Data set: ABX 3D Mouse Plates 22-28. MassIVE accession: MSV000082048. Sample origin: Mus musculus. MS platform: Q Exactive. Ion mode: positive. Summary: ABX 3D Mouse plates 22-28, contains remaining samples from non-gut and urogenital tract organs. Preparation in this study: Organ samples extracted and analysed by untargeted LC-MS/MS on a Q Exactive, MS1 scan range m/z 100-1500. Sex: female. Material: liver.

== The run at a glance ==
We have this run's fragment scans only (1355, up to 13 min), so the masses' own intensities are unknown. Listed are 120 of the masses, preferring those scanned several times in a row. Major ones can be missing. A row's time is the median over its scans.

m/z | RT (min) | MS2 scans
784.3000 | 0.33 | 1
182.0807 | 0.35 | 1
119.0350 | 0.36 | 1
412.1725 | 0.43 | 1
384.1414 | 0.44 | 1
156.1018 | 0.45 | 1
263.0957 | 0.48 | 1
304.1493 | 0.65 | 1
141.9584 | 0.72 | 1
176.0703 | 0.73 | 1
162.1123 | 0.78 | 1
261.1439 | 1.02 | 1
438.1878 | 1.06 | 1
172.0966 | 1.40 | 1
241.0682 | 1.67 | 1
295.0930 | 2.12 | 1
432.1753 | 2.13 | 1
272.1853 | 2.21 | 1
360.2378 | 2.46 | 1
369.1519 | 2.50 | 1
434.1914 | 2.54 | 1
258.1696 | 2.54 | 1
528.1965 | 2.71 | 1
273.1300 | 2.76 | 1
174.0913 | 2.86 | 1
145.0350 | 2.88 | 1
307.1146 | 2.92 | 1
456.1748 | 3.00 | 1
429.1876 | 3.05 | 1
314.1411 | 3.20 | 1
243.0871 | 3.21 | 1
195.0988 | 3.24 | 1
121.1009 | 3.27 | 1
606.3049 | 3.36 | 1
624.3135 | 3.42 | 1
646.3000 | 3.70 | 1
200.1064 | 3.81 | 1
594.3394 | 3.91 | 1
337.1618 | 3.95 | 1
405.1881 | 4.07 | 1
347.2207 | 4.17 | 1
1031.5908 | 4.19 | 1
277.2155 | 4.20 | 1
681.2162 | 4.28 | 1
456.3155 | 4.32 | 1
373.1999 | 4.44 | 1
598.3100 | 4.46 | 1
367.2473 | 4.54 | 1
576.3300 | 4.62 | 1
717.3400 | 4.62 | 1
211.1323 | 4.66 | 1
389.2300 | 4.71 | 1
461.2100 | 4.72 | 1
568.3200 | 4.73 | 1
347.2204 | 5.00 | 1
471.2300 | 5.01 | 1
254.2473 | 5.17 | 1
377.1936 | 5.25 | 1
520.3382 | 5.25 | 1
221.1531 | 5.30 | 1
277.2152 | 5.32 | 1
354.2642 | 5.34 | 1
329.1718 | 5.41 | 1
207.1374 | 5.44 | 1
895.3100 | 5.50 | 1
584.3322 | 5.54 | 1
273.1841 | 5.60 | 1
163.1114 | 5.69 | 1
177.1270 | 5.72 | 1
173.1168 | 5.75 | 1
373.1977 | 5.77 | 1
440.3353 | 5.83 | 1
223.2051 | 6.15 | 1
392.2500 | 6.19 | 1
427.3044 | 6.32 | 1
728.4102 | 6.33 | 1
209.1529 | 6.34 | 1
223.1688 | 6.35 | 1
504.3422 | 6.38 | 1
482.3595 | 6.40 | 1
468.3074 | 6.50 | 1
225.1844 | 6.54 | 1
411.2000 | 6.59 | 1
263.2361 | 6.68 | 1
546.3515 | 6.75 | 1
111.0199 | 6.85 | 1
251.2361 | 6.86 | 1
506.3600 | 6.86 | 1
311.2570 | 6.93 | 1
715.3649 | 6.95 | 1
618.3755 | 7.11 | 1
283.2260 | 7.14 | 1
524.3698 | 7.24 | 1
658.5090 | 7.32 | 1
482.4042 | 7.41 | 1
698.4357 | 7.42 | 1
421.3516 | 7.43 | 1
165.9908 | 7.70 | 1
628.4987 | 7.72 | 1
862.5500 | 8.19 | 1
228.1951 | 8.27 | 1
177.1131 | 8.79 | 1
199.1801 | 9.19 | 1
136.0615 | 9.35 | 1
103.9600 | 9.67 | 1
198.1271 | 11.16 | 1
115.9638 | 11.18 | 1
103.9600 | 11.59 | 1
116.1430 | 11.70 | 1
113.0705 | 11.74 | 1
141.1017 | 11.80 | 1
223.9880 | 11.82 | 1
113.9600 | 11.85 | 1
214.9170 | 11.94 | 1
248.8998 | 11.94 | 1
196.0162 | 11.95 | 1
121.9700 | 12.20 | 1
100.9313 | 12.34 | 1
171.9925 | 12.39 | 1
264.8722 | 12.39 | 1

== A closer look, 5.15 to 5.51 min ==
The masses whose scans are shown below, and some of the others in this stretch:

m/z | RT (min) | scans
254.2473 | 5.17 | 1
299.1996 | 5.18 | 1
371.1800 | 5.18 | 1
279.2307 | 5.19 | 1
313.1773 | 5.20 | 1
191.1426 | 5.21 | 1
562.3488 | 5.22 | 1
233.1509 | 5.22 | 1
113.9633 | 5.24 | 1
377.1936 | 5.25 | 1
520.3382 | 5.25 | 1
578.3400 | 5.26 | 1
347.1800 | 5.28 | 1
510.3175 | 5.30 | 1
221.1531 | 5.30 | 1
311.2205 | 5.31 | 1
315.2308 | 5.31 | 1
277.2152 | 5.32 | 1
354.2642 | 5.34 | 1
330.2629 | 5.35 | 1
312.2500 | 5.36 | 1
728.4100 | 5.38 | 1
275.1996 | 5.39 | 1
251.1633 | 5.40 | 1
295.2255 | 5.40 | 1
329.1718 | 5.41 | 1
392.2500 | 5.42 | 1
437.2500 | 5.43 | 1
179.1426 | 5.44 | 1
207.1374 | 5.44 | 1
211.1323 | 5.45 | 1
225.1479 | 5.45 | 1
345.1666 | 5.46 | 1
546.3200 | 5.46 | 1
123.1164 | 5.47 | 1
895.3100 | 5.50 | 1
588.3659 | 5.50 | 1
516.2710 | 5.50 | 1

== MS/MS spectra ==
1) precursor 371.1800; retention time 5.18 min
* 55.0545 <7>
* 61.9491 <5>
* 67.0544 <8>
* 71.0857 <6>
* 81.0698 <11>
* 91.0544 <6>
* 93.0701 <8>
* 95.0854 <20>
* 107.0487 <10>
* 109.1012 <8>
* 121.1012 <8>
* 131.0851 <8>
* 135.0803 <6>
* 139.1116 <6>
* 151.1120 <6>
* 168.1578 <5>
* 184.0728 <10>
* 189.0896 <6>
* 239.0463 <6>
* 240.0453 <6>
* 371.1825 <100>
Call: By mass alone: 151.1120 C10H15O+, 139.1116 C9H15O+, 135.0803 C9H11O+, 131.0851 C10H11+, 121.1012 C9H13+, 109.1012 C8H13+, 107.0487 C7H7O+, 95.0854 C7H11+, 93.0701 C7H9+, 91.0544 C7H7+, 81.0698 C6H9+, 71.0857 C5H11+, 67.0544 C5H7+, 55.0545 C4H7+. Candidate ion formulas, none certain: C17H27N2O7+, score 0.30. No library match.

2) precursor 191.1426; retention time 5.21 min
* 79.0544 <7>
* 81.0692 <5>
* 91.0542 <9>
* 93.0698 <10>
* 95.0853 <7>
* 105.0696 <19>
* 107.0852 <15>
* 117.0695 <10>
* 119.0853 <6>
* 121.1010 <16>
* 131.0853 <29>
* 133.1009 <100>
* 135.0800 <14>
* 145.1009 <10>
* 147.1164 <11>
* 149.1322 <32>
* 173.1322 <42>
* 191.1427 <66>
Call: Ion formula C13H19O+; adduct and structure open. Confidence 1.00.
Peak assignments: m/z 191.1427 C13H19O+ (precursor) | m/z 173.1322 C13H17+ | m/z 149.1322 C11H17+ | m/z 147.1164 C11H15+ | m/z 145.1009 C11H13+ | m/z 135.0800 C9H11O+ | m/z 133.1009 C10H13+ | m/z 131.0853 C10H11+ | m/z 121.1010 C9H13+ | m/z 119.0853 C9H11+ | m/z 117.0695 C9H9+ | m/z 107.0852 C8H11+ | m/z 105.0696 C8H9+ | m/z 95.0853 C7H11+ | m/z 93.0698 C7H9+ | m/z 91.0542 C7H7+ | m/z 81.0692 C6H9+ | m/z 79.0544 C6H7+

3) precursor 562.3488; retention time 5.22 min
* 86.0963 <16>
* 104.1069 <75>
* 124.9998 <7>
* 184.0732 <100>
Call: Likely the lipid PC 20:2 (C28H52NO8P, [M+H]+). Confidence 0.83.
Peak assignments: m/z 184.0732 C5H15NO4P+ | m/z 124.9998 C2H6O4P+ | m/z 104.1069 C5H14NO+ | m/z 86.0963 C5H12N+

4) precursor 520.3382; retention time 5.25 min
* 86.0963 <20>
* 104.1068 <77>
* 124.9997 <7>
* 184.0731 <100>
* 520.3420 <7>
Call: Fragments are those of a lysophosphatidylcholine. Mass fits LPC 18:2, C26H50NO7P, as [M+H]+.
Peak assignments: m/z 520.3420 C26H51NO7P+ (precursor) | m/z 184.0731 C5H15NO4P+ | m/z 124.9997 C2H6O4P+ | m/z 104.1068 C5H14NO+ | m/z 86.0963 C5H12N+

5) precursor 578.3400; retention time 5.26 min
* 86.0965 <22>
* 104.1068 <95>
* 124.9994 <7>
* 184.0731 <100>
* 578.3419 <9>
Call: By mass alone: 104.1068 C5H14NO+, 86.0965 C5H12N+. No formula scored well. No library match.

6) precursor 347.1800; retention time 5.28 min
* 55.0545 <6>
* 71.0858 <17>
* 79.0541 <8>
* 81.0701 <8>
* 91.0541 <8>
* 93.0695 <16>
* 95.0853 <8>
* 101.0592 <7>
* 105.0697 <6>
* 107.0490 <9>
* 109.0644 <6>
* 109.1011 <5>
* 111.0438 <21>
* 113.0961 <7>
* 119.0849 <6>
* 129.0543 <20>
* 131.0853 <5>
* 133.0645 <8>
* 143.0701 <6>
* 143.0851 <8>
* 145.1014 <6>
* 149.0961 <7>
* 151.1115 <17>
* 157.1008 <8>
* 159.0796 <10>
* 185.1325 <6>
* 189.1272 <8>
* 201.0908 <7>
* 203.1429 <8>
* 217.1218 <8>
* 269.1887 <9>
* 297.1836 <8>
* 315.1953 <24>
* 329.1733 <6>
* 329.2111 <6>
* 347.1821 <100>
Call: By mass alone: 157.1008 C12H13+, 151.1115 C10H15O+, 149.0961 C10H13O+, 145.1014 C11H13+, 143.0851 C11H11+, 143.0701 C7H11O3+, 131.0853 C10H11+, 129.0543 C6H9O3+, 119.0849 C9H11+, 113.0961 C7H13O+, 111.0438 C6H7O2+, 109.1011 C8H13+, 109.0644 C7H9O+, 107.0490 C7H7O+, 105.0697 C8H9+, 101.0592 C5H9O2+, 95.0853 C7H11+, 93.0695 C7H9+, 91.0541 C7H7+, 81.0701 C6H9+, 79.0541 C6H7+, 71.0858 C5H11+, 55.0545 C4H7+. No formula scored well. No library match.

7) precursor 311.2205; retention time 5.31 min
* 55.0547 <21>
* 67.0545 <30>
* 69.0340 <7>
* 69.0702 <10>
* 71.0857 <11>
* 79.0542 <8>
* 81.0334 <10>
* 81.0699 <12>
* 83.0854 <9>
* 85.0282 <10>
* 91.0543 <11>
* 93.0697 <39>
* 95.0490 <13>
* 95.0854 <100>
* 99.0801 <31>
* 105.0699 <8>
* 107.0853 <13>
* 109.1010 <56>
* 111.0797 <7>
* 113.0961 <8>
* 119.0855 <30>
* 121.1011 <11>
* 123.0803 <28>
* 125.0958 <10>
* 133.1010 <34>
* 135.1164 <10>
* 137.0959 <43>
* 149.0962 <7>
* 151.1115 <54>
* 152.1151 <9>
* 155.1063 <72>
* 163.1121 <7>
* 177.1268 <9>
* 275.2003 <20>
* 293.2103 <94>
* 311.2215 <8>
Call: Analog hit: FA 18:3;O | [M+H]+ | delta +15.9949 | +O. Likely C18H30O4, observed as [M+H]+. Treat the relationship as a lead only.
Peak assignments: m/z 311.2215 C18H31O4+ (precursor) | m/z 293.2103 C18H29O3+ | m/z 275.2003 C18H27O2+ | m/z 177.1268 C12H17O+ | m/z 163.1121 C11H15O+ | m/z 151.1115 C10H15O+ | m/z 149.0962 C10H13O+ | m/z 137.0959 C9H13O+ | m/z 135.1164 C10H15+ | m/z 133.1010 C10H13+ | m/z 125.0958 C8H13O+ | m/z 123.0803 C8H11O+ | m/z 121.1011 C9H13+ | m/z 119.0855 C9H11+ | m/z 113.0961 C7H13O+ | m/z 111.0797 C7H11O+ | m/z 109.1010 C8H13+ | m/z 107.0853 C8H11+ | m/z 105.0699 C8H9+ | m/z 99.0801 C6H11O+ | m/z 95.0854 C7H11+ | m/z 95.0490 C6H7O+ | m/z 93.0697 C7H9+ | m/z 91.0543 C7H7+ | m/z 83.0854 C6H11+ | m/z 81.0699 C6H9+ | m/z 81.0334 C5H5O+ | m/z 79.0542 C6H7+ | m/z 71.0857 C5H11+ | m/z 69.0702 C5H9+ | m/z 67.0545 C5H7+ | m/z 55.0547 C4H7+

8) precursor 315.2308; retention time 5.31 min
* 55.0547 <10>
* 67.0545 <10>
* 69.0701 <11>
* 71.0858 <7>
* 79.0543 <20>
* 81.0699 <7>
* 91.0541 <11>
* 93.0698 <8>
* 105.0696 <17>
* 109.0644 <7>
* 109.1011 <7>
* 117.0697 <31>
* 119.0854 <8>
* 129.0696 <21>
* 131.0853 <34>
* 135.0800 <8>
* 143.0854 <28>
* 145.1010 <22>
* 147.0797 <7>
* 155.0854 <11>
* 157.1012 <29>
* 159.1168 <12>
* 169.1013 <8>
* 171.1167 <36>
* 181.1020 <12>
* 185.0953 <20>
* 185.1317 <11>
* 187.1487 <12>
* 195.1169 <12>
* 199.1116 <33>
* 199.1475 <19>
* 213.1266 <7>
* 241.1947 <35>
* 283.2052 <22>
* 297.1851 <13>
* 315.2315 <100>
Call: Ion formula C21H31O2+; adduct and structure open. Confidence 1.00.
Peak assignments: m/z 315.2315 C21H31O2+ (precursor) | m/z 283.2052 C20H27O+ | m/z 241.1947 C18H25+ | m/z 213.1266 C15H17O+ | m/z 199.1475 C15H19+ | m/z 199.1116 C14H15O+ | m/z 187.1487 C14H19+ | m/z 185.1317 C14H17+ | m/z 185.0953 C13H13O+ | m/z 171.1167 C13H15+ | m/z 169.1013 C13H13+ | m/z 159.1168 C12H15+ | m/z 157.1012 C12H13+ | m/z 155.0854 C12H11+ | m/z 147.0797 C10H11O+ | m/z 145.1010 C11H13+ | m/z 143.0854 C11H11+ | m/z 135.0800 C9H11O+ | m/z 131.0853 C10H11+ | m/z 129.0696 C10H9+ | m/z 119.0854 C9H11+ | m/z 117.0697 C9H9+ | m/z 109.1011 C8H13+ | m/z 109.0644 C7H9O+ | m/z 105.0696 C8H9+ | m/z 93.0698 C7H9+ | m/z 91.0541 C7H7+ | m/z 81.0699 C6H9+ | m/z 79.0543 C6H7+ | m/z 71.0858 C5H11+ | m/z 69.0701 C5H9+ | m/z 67.0545 C5H7+ | m/z 55.0547 C4H7+

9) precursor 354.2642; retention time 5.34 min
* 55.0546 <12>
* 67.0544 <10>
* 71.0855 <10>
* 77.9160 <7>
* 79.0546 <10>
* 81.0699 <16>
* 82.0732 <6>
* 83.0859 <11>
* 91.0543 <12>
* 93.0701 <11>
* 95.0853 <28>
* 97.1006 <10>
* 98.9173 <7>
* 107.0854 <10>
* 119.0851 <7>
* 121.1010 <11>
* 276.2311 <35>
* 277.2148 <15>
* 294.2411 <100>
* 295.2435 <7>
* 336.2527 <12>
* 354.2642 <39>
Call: Ion formula C20H36NO4+; adduct and structure open. Confidence 1.00.
Peak assignments: m/z 354.2642 C20H36NO4+ (precursor) | m/z 336.2527 C20H34NO3+ | m/z 277.2148 C18H29O2+ | m/z 276.2311 C18H30NO+ | m/z 121.1010 C9H13+ | m/z 119.0851 C9H11+ | m/z 107.0854 C8H11+ | m/z 97.1006 C7H13+ | m/z 95.0853 C7H11+ | m/z 93.0701 C7H9+ | m/z 91.0543 C7H7+ | m/z 83.0859 C6H11+ | m/z 81.0699 C6H9+ | m/z 79.0546 C6H7+ | m/z 71.0855 C5H11+ | m/z 67.0544 C5H7+ | m/z 55.0546 C4H7+

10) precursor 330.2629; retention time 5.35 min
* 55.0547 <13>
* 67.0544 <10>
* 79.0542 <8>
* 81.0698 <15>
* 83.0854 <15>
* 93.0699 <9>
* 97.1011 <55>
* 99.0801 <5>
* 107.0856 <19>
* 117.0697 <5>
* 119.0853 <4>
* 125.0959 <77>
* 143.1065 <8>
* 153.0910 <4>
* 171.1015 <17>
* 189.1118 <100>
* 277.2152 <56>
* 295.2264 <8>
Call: Ion formula C18H36NO4+; adduct and structure open. Confidence 1.00. Likely class: Fatty Acyls.
Peak assignments: m/z 295.2264 C18H31O3+ | m/z 277.2152 C18H29O2+ | m/z 189.1118 C9H17O4+ | m/z 171.1015 C9H15O3+ | m/z 153.0910 C9H13O2+ | m/z 143.1065 C8H15O2+ | m/z 125.0959 C8H13O+ | m/z 119.0853 C9H11+ | m/z 117.0697 C9H9+ | m/z 107.0856 C8H11+ | m/z 99.0801 C6H11O+ | m/z 97.1011 C7H13+ | m/z 93.0699 C7H9+ | m/z 83.0854 C6H11+ | m/z 81.0698 C6H9+ | m/z 79.0542 C6H7+ | m/z 67.0544 C5H7+ | m/z 55.0547 C4H7+

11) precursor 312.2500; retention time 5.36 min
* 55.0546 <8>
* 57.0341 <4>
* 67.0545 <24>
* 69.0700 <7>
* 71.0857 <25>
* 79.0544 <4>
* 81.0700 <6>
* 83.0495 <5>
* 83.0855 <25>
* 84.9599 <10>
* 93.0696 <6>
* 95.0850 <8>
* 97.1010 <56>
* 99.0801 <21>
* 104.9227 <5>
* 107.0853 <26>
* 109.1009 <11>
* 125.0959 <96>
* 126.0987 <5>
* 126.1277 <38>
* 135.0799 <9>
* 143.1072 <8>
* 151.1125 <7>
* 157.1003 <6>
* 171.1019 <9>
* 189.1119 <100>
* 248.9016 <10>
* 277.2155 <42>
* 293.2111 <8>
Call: By mass alone: 109.1009 C8H13+, 107.0853 C8H11+, 99.0801 C6H11O+, 97.1010 C7H13+, 95.0850 C7H11+, 93.0696 C7H9+, 83.0855 C6H11+, 83.0495 C5H7O+, 81.0700 C6H9+, 71.0857 C5H11+, 69.0700 C5H9+, 67.0545 C5H7+, 55.0546 C4H7+. No formula scored well. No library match.

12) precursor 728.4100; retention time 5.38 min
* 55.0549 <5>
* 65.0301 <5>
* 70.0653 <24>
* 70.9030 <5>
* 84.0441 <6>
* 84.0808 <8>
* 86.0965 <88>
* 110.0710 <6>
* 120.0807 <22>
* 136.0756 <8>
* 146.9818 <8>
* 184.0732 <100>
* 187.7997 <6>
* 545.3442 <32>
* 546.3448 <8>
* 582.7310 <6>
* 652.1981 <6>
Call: By mass alone: 136.0756 C8H10NO+, 120.0807 C8H10N+, 110.0710 C5H8N3+, 86.0965 C5H12N+, 84.0808 C5H10N+, 84.0441 C4H6NO+, 70.0653 C4H8N+. No formula scored well. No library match.

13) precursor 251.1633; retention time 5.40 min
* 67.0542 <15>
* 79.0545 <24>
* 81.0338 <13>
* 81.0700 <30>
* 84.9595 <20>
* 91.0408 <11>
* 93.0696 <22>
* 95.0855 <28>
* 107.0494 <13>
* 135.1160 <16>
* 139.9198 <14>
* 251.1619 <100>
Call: Ion formula C15H23O3+; adduct and structure open. Confidence 0.99.
Peak assignments: m/z 251.1619 C15H23O3+ (precursor) | m/z 135.1160 C10H15+ | m/z 107.0494 C7H7O+ | m/z 95.0855 C7H11+ | m/z 93.0696 C7H9+ | m/z 81.0700 C6H9+ | m/z 81.0338 C5H5O+ | m/z 79.0545 C6H7+ | m/z 67.0542 C5H7+

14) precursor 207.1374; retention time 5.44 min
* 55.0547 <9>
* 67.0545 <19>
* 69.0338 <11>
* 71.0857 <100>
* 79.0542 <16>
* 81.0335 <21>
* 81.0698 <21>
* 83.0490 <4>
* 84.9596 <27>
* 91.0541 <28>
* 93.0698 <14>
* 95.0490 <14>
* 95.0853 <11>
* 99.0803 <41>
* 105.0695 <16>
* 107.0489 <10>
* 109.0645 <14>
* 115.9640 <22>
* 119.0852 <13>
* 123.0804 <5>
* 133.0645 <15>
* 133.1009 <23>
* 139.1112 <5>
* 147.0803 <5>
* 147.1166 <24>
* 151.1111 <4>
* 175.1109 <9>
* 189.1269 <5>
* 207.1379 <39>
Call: Best ion formula, uncertain: C13H19O2+. Confidence 0.89.
Peak assignments: m/z 207.1379 C13H19O2+ (precursor) | m/z 189.1269 C13H17O+ | m/z 175.1109 C12H15O+ | m/z 151.1111 C10H15O+ | m/z 147.1166 C11H15+ | m/z 147.0803 C10H11O+ | m/z 139.1112 C9H15O+ | m/z 133.1009 C10H13+ | m/z 133.0645 C9H9O+ | m/z 123.0804 C8H11O+ | m/z 119.0852 C9H11+ | m/z 109.0645 C7H9O+ | m/z 107.0489 C7H7O+ | m/z 105.0695 C8H9+ | m/z 99.0803 C6H11O+ | m/z 95.0853 C7H11+ | m/z 95.0490 C6H7O+ | m/z 93.0698 C7H9+ | m/z 91.0541 C7H7+ | m/z 83.0490 C5H7O+ | m/z 81.0698 C6H9+ | m/z 81.0335 C5H5O+ | m/z 79.0542 C6H7+ | m/z 71.0857 C5H11+ | m/z 69.0338 C4H5O+ | m/z 67.0545 C5H7+ | m/z 55.0547 C4H7+

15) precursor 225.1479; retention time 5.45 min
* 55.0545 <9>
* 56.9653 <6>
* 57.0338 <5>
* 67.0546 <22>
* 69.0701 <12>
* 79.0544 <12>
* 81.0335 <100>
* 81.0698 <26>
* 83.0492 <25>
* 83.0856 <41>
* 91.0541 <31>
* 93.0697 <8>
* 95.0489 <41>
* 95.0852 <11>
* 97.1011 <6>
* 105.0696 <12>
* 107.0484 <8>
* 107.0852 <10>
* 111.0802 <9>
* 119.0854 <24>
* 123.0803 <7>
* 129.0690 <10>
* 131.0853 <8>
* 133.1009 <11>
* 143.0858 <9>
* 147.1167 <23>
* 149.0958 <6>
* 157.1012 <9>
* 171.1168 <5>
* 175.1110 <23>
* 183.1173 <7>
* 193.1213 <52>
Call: Likely formula C13H20O3 ([M+H]+, ion C13H21O3+). Confidence 0.97.
Peak assignments: m/z 193.1213 C12H17O2+ | m/z 175.1110 C12H15O+ | m/z 171.1168 C13H15+ | m/z 157.1012 C12H13+ | m/z 149.0958 C10H13O+ | m/z 147.1167 C11H15+ | m/z 143.0858 C11H11+ | m/z 133.1009 C10H13+ | m/z 131.0853 C10H11+ | m/z 129.0690 C10H9+ | m/z 123.0803 C8H11O+ | m/z 119.0854 C9H11+ | m/z 111.0802 C7H11O+ | m/z 107.0852 C8H11+ | m/z 107.0484 C7H7O+ | m/z 105.0696 C8H9+ | m/z 97.1011 C7H13+ | m/z 95.0852 C7H11+ | m/z 95.0489 C6H7O+ | m/z 93.0697 C7H9+ | m/z 91.0541 C7H7+ | m/z 83.0856 C6H11+ | m/z 83.0492 C5H7O+ | m/z 81.0698 C6H9+ | m/z 81.0335 C5H5O+ | m/z 79.0544 C6H7+ | m/z 69.0701 C5H9+ | m/z 67.0546 C5H7+ | m/z 57.0338 C3H5O+ | m/z 55.0545 C4H7+
Possible structures for C13H20O3 [M+H]+ (probability): methyl 8-(furan-2-yl)octanoate, COC(=O)CCCCCCCc1ccco1: 28% | 1-(furan-2-yl)-6-methoxy-6-methylheptan-3-one, COC(C)(C)CCC(=O)CCc1ccco1: 4% | not listed: 68%

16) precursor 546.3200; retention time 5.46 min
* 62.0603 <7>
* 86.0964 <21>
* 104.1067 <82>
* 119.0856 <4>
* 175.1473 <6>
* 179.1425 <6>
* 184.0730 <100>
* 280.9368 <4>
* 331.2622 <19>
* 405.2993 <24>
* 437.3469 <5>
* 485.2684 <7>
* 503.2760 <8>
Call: Candidate ion formulas, none certain: C34H44NO5+, score 0.70. Assuming C34H44NO5+: fragments: 485.2684 C32H37O4+, 331.2622 C22H35O2+, 179.1425 C12H19O+, 175.1473 C13H19+, 119.0856 C9H11+, 104.1067 C5H14NO+, 86.0964 C5H12N+, 62.0603 C2H8NO+. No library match.

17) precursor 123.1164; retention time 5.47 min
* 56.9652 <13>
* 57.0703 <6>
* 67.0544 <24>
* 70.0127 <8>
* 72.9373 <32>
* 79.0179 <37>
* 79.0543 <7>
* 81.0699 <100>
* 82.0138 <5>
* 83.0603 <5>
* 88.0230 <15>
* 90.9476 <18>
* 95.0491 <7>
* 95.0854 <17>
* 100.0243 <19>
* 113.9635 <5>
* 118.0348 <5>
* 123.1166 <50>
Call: Ion formula C9H15+; adduct and structure open. Confidence 0.98.
Peak assignments: m/z 123.1166 C9H15+ (precursor) | m/z 95.0854 C7H11+ | m/z 81.0699 C6H9+ | m/z 79.0543 C6H7+ | m/z 67.0544 C5H7+ | m/z 57.0703 C4H9+

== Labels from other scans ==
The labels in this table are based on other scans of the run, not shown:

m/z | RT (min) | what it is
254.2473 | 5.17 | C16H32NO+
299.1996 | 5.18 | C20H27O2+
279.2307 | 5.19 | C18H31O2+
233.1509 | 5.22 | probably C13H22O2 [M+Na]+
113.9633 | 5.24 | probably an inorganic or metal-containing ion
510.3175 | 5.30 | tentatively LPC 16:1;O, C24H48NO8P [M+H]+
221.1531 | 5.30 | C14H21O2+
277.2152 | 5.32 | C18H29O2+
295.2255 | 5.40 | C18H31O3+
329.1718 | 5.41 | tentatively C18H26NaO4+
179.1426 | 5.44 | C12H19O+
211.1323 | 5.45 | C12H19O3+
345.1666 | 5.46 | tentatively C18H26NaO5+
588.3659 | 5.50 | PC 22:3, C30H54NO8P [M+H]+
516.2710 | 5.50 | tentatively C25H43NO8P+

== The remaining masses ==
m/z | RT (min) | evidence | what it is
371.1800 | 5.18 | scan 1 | no label
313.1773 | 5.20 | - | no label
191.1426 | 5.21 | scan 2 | C13H19O+
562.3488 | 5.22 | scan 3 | likely PC 20:2, C28H52NO8P [M+H]+
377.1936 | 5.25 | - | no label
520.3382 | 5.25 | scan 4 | LPC 18:2, C26H50NO7P [M+H]+
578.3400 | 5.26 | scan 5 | no label
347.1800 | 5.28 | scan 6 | no label
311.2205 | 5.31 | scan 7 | probably C18H30O4 [M+H]+
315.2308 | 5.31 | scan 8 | C21H31O2+
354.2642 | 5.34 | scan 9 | C20H36NO4+
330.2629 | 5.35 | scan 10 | C18H36NO4+
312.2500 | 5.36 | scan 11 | no label
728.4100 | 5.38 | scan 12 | no label
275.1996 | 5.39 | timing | probably [M+H-2H2O]+ of the molecule that gives 311.2205 (C18H30O4)
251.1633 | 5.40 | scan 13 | C15H23O3+
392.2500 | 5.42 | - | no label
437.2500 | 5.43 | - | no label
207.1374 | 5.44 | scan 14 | tentatively C13H19O2+
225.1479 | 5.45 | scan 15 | probably C13H20O3 [M+H]+
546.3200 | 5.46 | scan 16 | no label
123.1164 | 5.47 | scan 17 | C9H15+
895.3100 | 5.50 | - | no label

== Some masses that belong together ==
- At 5.31 min, 2 masses probably come from one molecule, C18H30O4: 311.2205 [M+H]+ and 275.1996 [M+H-2H2O]+.